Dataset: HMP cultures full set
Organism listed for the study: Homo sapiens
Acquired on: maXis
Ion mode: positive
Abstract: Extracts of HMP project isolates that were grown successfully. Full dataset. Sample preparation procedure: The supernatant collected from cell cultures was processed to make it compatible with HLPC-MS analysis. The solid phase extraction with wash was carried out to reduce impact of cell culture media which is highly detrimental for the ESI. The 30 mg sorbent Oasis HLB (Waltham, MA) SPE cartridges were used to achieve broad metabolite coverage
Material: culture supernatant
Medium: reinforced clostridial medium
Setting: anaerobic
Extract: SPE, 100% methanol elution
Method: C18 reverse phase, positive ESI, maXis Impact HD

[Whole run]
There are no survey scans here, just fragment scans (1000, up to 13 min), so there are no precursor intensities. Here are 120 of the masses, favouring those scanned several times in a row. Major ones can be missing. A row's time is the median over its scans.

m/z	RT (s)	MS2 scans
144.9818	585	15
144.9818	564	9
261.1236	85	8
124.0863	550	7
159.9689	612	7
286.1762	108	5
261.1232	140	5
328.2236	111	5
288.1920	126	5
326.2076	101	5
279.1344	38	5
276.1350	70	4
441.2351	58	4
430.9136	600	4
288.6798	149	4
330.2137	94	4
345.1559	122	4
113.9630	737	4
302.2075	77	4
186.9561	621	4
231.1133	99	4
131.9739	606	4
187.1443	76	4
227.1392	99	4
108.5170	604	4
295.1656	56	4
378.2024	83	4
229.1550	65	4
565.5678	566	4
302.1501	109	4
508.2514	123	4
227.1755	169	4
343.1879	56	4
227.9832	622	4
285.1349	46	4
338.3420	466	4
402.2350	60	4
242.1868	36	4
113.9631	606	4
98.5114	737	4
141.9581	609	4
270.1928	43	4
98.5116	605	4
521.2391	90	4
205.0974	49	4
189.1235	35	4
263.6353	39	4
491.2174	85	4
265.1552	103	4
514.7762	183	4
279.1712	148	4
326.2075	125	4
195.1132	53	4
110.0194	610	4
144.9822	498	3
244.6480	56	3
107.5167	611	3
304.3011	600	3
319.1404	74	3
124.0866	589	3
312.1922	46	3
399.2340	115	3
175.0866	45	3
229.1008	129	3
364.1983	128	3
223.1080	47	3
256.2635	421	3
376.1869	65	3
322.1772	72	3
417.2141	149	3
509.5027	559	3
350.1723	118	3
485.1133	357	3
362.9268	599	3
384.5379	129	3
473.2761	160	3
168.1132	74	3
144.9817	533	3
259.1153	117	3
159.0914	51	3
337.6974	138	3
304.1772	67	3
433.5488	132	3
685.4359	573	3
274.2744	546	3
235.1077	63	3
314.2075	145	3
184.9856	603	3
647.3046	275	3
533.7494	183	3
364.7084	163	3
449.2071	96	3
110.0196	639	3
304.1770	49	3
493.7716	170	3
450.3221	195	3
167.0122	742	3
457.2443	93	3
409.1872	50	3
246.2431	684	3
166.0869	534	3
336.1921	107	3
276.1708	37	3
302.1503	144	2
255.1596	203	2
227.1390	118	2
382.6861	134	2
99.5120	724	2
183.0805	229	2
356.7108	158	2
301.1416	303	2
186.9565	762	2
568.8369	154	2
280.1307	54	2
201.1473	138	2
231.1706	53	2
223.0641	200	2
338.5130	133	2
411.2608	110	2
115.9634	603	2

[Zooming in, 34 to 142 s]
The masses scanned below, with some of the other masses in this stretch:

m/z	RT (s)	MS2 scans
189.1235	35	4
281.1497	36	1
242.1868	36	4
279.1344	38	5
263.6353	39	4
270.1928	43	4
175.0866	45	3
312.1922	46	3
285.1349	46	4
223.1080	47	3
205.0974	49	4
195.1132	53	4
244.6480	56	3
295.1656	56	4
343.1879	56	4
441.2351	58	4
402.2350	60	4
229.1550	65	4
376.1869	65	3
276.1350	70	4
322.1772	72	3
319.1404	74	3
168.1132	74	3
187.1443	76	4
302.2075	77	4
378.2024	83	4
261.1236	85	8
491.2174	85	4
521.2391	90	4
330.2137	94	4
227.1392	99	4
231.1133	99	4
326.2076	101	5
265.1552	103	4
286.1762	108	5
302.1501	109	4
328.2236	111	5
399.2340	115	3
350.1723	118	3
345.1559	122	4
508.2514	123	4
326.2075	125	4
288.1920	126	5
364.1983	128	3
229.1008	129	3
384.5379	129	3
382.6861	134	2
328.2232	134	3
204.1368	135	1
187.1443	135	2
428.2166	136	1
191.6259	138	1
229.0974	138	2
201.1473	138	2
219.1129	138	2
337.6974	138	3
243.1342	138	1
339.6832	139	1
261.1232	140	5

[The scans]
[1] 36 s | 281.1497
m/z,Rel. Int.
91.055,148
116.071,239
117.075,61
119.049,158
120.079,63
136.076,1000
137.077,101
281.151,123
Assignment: Tentative: Tyrosyl-Valine (C14H20N2O4, [M+H]+), CC(C)C(NC(=O)C(N)Cc1ccc(O)cc1)C(=O)O, or a close isomer. Compound class: Organic acids and derivatives / Carboxylic acids and derivatives.

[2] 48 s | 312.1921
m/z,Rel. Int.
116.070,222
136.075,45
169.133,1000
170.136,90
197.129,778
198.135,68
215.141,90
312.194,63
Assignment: Fragment formulas: 197.129 C10H17N2O2+, 169.133 C9H17N2O+. Ion C15H26N3O4+, likely [M+H]+ of C15H25N3O4; structure open. Confidence 0.99. Likely class: Carboxylic acids and derivatives.
Structure candidates for C15H25N3O4 [M+H]+, most likely first:
  Pro-Val-Pro, CC(C)C(NC(=O)C1CCCN1)C(=O)N1CCCC1C(=O)O, p=0.48
  Val-pro-pro, CC(C)C(N)C(=O)N1CCCC1C(=O)N1CCCC1C(=O)O, p=0.11
  other, p=0.41

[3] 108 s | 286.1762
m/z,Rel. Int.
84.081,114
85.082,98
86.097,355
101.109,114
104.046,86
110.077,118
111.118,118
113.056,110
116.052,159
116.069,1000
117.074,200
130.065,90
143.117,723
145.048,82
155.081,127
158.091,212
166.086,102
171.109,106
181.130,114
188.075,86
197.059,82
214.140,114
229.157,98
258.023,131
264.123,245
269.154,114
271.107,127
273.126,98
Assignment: Fragment formulas: 143.117 C7H15N2O+, 116.069 C5H10NO2+. Ion C13H24N3O4+, likely [M+H]+ of C13H23N3O4; structure open. Confidence 0.94.
Structure candidates for C13H23N3O4 [M+H]+, most likely first:
  Gly-Leu-Pro, CC(C)CC(NC(=O)CN)C(=O)N1CCCC1C(=O)O, p=0.14
  Gly-Ile-Pro, CCC(C)C(NC(=O)CN)C(=O)N1CCCC1C(=O)O, p=0.13
  Ala-Val-Pro, CC(N)C(=O)NC(C(=O)N1CCCC1C(=O)O)C(C)C, p=0.10
  Val-Ala-Pro, CC(NC(=O)C(N)C(C)C)C(=O)N1CCCC1C(=O)O, p=0.09
  CC(C)CC(N)C(=O)NCC(=O)N1CCCC1C(=O)O, p=0.08
  other, p=0.46

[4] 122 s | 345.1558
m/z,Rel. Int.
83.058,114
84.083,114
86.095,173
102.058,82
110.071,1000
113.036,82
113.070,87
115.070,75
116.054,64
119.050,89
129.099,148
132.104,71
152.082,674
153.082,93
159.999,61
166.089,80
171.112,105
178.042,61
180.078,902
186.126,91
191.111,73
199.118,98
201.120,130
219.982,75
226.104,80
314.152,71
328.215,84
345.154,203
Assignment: Fragment formulas: 152.082 C7H10N3O+, 110.071 C5H8N3+, 86.095 C5H12N+. Ion C17H21N4O4+, likely [M+H]+ of C17H20N4O4; structure open. Confidence 0.97. Likely class: Carboxylic acids and derivatives.
Structure candidates for C17H20N4O4 [M+H]+, most likely first:
  CC(=O)NC(Cc1cnc[nH]1)C(=O)NC(Cc1ccccc1)C(=O)O, p=0.48
  other, p=0.52

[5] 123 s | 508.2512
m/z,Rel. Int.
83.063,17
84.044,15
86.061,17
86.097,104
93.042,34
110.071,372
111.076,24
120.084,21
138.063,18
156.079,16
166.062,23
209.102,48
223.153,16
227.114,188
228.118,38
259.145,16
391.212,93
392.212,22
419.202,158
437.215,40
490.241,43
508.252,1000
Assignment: Assigned ions: 419.202 C19H27N6O5+, 227.114 C9H15N4O3+, 110.071 C5H8N3+. Ion C22H34N7O7+, likely [M+H]+ of C22H33N7O7; structure open. Confidence 0.91. Likely class: Polypeptides.
Structure candidates for C22H33N7O7 [M+H]+, most likely first:
  CCC(C)C(NC(=O)CNC(=O)C1CCC(=O)N1)C(=O)NC(Cc1cnc[nH]1)C(=O)NC(C)C(=O)O (in silico), p=0.21
  other, p=0.79

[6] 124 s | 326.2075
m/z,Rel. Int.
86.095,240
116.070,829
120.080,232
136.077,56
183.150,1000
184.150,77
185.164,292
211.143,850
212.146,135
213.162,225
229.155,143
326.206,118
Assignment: Ion C16H28N3O4+, likely [M+H]+ of C16H27N3O4; structure open. Confidence 0.98.
Structure candidates for C16H27N3O4 [M+H]+, most likely first:
  Pro-Ile-Pro, CCC(C)C(NC(=O)C1CCCN1)C(=O)N1CCCC1C(=O)O, p=0.22
  Pro-Leu-Pro, CC(C)CC(NC(=O)C1CCCN1)C(=O)N1CCCC1C(=O)O, p=0.11
  Ile-Pro-Pro, CCC(C)C(N)C(=O)N1CCCC1C(=O)N1CCCC1C(=O)O, p=0.07
  other, p=0.60

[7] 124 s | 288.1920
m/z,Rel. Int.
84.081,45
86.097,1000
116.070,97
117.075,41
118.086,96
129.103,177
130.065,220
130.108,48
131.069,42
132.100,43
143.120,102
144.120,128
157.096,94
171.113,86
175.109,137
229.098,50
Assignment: Ion C13H26N3O4+, likely [M+H]+ of C13H25N3O4; structure open. Confidence 0.93.
Structure candidates for C13H25N3O4 [M+H]+, most likely first:
  Gly-Val-Leu, CC(C)CC(NC(=O)C(NC(=O)CN)C(C)C)C(=O)O, p=0.10
  Gly-Leu-Val, CC(C)CC(NC(=O)CN)C(=O)NC(C(=O)O)C(C)C, p=0.08
  Leu-Gly-Val, CC(C)CC(N)C(=O)NCC(=O)NC(C(=O)O)C(C)C, p=0.07
  Gly-Ile-Val, CCC(C)C(NC(=O)CN)C(=O)NC(C(=O)O)C(C)C, p=0.06
  Gly-Val-Ile, CCC(C)C(NC(=O)C(NC(=O)CN)C(C)C)C(=O)O, p=0.05
  other, p=0.64

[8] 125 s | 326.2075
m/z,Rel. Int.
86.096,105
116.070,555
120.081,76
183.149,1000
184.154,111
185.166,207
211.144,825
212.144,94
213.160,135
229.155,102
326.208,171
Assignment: Ion C16H28N3O4+, likely [M+H]+ of C16H27N3O4; structure open. Confidence 0.99.
Structure candidates for C16H27N3O4 [M+H]+, most likely first:
  Pro-Ile-Pro, CCC(C)C(NC(=O)C1CCCN1)C(=O)N1CCCC1C(=O)O, p=0.22
  Pro-Leu-Pro, CC(C)CC(NC(=O)C1CCCN1)C(=O)N1CCCC1C(=O)O, p=0.11
  Ile-Pro-Pro, CCC(C)C(N)C(=O)N1CCCC1C(=O)N1CCCC1C(=O)O, p=0.07
  other, p=0.60

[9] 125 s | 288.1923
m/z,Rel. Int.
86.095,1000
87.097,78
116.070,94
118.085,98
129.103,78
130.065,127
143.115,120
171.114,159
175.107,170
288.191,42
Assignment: Ion C13H26N3O4+, likely [M+H]+ of C13H25N3O4; structure open. Confidence 0.97.
Structure candidates for C13H25N3O4 [M+H]+, most likely first:
  Leu-Gly-Val, CC(C)CC(N)C(=O)NCC(=O)NC(C(=O)O)C(C)C, p=0.28
  Ile-Gly-Val, CCC(C)C(N)C(=O)NCC(=O)NC(C(=O)O)C(C)C, p=0.17
  other, p=0.55

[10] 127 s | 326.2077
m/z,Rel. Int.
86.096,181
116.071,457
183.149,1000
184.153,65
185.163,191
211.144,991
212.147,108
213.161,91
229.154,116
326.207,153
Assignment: Assigned ions: 211.144 C11H19N2O2+, 183.149 C10H19N2O+, 116.071 C5H10NO2+, 86.096 C5H12N+. Ion C16H28N3O4+, likely [M+H]+ of C16H27N3O4; structure open. Confidence 0.97.
Structure candidates for C16H27N3O4 [M+H]+, most likely first:
  Pro-Ile-Pro, CCC(C)C(NC(=O)C1CCCN1)C(=O)N1CCCC1C(=O)O, p=0.47
  Pro-Leu-Pro, CC(C)CC(NC(=O)C1CCCN1)C(=O)N1CCCC1C(=O)O, p=0.14
  other, p=0.39

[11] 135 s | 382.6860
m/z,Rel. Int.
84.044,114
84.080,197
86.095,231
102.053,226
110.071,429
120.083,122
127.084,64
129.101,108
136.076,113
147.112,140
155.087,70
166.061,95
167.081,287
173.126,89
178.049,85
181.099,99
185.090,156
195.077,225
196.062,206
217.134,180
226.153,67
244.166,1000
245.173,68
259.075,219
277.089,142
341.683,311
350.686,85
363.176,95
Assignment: Low-mass fragments fit 102.053 C4H8NO2+, 86.095 C5H12N+, 84.080 C5H10N+, 84.044 C4H6NO+. Possible markers: 86.095 (leucine or isoleucine immonium), 84.080 (lysine or pipecolate immonium). No confident formula. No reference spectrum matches.

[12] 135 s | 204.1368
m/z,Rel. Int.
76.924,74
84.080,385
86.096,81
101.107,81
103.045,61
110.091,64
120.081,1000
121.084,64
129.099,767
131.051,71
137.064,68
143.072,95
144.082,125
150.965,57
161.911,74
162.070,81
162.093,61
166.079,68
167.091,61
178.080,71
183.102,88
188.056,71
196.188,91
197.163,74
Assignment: Low-mass fragments fit 120.081 C8H10N+, 86.096 C5H12N+, 84.080 C5H10N+. Possible markers: 120.081 (phenylalanine immonium), 84.080 (lysine or pipecolate immonium). No confident formula. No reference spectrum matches.

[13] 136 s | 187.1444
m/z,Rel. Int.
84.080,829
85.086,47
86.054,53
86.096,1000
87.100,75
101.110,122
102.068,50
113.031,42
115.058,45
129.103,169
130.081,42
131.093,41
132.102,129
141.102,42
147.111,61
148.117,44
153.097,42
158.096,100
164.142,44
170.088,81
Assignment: Ion C9H19N2O2+, likely [M+H]+ of C9H18N2O2; structure open. Confidence 0.80.

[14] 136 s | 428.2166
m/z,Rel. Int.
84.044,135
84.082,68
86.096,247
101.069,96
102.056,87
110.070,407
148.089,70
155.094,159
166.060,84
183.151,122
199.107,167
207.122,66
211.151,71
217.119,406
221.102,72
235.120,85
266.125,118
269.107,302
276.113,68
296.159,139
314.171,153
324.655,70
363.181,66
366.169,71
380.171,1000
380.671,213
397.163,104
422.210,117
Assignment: Low-mass fragments fit 102.056 C4H8NO2+, 86.096 C5H12N+, 84.044 C4H6NO+. Possible markers: 86.096 (leucine or isoleucine immonium). No confident formula. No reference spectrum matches.

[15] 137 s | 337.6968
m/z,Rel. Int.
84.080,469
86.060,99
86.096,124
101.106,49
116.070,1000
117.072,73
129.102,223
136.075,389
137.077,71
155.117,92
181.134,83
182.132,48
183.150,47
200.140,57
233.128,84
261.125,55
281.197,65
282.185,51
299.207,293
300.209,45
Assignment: Low-mass fragments fit 116.070 C5H10NO2+, 86.096 C5H12N+, 86.060 C4H8NO+, 84.080 C5H10N+. Possible markers: 84.080 (lysine or pipecolate immonium). No confident formula. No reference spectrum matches.

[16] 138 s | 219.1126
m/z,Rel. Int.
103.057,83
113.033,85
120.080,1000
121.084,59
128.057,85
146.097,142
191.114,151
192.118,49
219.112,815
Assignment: Ion C12H15N2O2+, likely [M+H]+ of C12H14N2O2; structure open. Confidence 0.96.
Structure candidates for C12H14N2O2 [M+H]+, most likely first:
  Cyclo(L-Phe-Ala), CC1NC(=O)C(Cc2ccccc2)NC1=O, p=0.45
  other, p=0.55

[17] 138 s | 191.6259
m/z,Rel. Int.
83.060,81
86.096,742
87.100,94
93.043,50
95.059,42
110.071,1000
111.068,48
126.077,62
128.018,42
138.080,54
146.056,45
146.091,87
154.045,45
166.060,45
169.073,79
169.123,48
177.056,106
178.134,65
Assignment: No confident formula. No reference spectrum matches.

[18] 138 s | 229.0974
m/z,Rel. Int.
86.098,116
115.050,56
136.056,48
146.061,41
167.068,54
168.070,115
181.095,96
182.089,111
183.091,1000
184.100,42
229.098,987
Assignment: Mass differences fit CH2O2 to 183.091. Ion C13H13N2O2+, likely [M+H]+ of C13H12N2O2; structure open. Confidence 0.84.
Structure candidates for C13H12N2O2 [M+H]+, most likely first:
  CC1=NC(C(=O)O)Cc2c1[nH]c1ccccc21, p=0.07
  1,4,10,10a-tetrahydrophenazine-1-carboxylic acid, O=C(O)C1C=CCC2=Nc3ccccc3NC21, p=0.04
  other, p=0.89

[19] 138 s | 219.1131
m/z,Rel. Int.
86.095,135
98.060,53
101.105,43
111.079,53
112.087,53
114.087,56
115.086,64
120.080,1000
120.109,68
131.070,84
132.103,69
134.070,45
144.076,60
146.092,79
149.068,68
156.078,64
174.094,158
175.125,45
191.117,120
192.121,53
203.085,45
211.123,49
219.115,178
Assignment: Mass differences fit CO to 191.117. Ion C12H15N2O2+, likely [M+H]+ of C12H14N2O2; structure open. Confidence 0.85.

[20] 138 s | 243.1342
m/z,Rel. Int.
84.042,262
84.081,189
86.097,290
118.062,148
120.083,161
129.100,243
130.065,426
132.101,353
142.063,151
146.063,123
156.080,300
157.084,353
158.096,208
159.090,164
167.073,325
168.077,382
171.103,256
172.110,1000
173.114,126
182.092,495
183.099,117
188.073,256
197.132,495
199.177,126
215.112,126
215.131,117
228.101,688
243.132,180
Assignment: Ion C11H19N2O4+, likely [M+H]+ of C11H18N2O4; structure open. Confidence 0.88. Likely class: Carboxylic acids and derivatives. A better scan would help confirm this.
Structure candidates for C11H18N2O4 [M+H]+, most likely first:
  Pyroglutamylleucine, CC(C)CC(NC(=O)C1CCC(=O)N1)C(=O)O, p=0.18
  PyroglutamylIsoleucine, CCC(C)C(NC(=O)C1CCC(=O)N1)C(=O)O, p=0.04
  2-[(5-oxopyrrolidine-2-carbonyl)amino]hexanoic acid, CCCCC(NC(=O)C1CCC(=O)N1)C(=O)O, p=0.03
  other, p=0.75

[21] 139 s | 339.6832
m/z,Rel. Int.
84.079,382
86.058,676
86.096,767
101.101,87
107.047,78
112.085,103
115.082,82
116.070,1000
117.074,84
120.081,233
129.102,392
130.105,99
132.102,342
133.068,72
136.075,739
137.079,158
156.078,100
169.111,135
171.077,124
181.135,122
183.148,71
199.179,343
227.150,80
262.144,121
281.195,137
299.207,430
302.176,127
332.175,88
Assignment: Low-mass fragments fit 120.081 C8H10N+, 116.070 C5H10NO2+, 86.096 C5H12N+, 84.079 C5H10N+. Possible markers: 120.081 (phenylalanine immonium), 86.096 (leucine or isoleucine immonium), 84.079 (lysine or pipecolate immonium). No confident formula. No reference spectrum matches.

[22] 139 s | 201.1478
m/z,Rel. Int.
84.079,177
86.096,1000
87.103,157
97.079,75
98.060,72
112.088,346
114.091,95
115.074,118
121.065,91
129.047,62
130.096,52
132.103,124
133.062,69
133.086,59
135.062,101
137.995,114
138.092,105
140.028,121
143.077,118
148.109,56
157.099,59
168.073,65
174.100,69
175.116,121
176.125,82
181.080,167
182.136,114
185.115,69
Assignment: Low-mass fragments fit 133.086 C6H13O3+, 130.096 C5H12N3O+. No confident formula. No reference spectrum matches.

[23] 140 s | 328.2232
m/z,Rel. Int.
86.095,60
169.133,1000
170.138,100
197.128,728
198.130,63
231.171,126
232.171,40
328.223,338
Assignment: Ion C16H30N3O4+, likely [M+H]+ of C16H29N3O4; structure open. Confidence 0.97.

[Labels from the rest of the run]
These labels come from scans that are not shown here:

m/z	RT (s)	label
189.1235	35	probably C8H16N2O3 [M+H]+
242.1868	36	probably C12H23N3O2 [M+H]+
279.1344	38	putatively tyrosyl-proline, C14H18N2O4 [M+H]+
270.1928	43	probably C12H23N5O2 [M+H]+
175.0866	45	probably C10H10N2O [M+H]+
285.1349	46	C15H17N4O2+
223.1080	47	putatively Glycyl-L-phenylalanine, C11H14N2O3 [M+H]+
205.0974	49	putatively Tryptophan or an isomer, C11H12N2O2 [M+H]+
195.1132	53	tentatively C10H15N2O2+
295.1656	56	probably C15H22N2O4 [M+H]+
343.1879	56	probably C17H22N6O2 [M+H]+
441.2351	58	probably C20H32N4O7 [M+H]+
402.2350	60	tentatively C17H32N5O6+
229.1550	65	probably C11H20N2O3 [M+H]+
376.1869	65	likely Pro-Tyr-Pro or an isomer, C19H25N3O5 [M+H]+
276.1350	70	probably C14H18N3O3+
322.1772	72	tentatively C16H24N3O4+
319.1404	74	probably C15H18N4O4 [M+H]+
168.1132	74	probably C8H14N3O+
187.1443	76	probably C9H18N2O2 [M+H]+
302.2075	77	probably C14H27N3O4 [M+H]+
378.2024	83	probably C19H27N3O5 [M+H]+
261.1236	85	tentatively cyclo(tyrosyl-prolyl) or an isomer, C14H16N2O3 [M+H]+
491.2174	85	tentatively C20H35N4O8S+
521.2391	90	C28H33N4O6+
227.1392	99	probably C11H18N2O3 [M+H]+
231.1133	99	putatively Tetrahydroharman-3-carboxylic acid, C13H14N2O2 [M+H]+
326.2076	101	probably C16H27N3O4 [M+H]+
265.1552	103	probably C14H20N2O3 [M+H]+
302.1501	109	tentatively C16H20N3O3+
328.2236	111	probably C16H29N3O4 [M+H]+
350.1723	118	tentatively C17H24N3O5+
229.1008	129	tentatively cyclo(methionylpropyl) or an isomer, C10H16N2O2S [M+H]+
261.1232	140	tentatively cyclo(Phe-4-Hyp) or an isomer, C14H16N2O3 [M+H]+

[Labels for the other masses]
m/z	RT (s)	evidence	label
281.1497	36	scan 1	tentatively Tyrosyl-Valine or an isomer, C14H20N2O4 [M+H]+
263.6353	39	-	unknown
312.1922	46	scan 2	probably C15H25N3O4 [M+H]+
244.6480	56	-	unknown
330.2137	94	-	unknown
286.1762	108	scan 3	probably C13H23N3O4 [M+H]+
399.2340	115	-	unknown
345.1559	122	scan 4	probably C17H20N4O4 [M+H]+
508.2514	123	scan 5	probably C22H33N7O7 [M+H]+
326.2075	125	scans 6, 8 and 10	probably C16H27N3O4 [M+H]+
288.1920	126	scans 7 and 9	probably C13H25N3O4 [M+H]+
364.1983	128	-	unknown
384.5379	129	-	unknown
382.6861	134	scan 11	unknown
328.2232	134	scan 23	probably C16H29N3O4 [M+H]+
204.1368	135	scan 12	unknown
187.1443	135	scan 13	probably C9H18N2O2 [M+H]+
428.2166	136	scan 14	unknown
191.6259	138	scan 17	unknown
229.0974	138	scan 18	probably C13H12N2O2 [M+H]+
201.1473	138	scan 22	unknown
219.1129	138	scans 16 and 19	probably C12H14N2O2 [M+H]+
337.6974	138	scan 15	unknown
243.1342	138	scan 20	probably C11H18N2O4 [M+H]+
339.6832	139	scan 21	unknown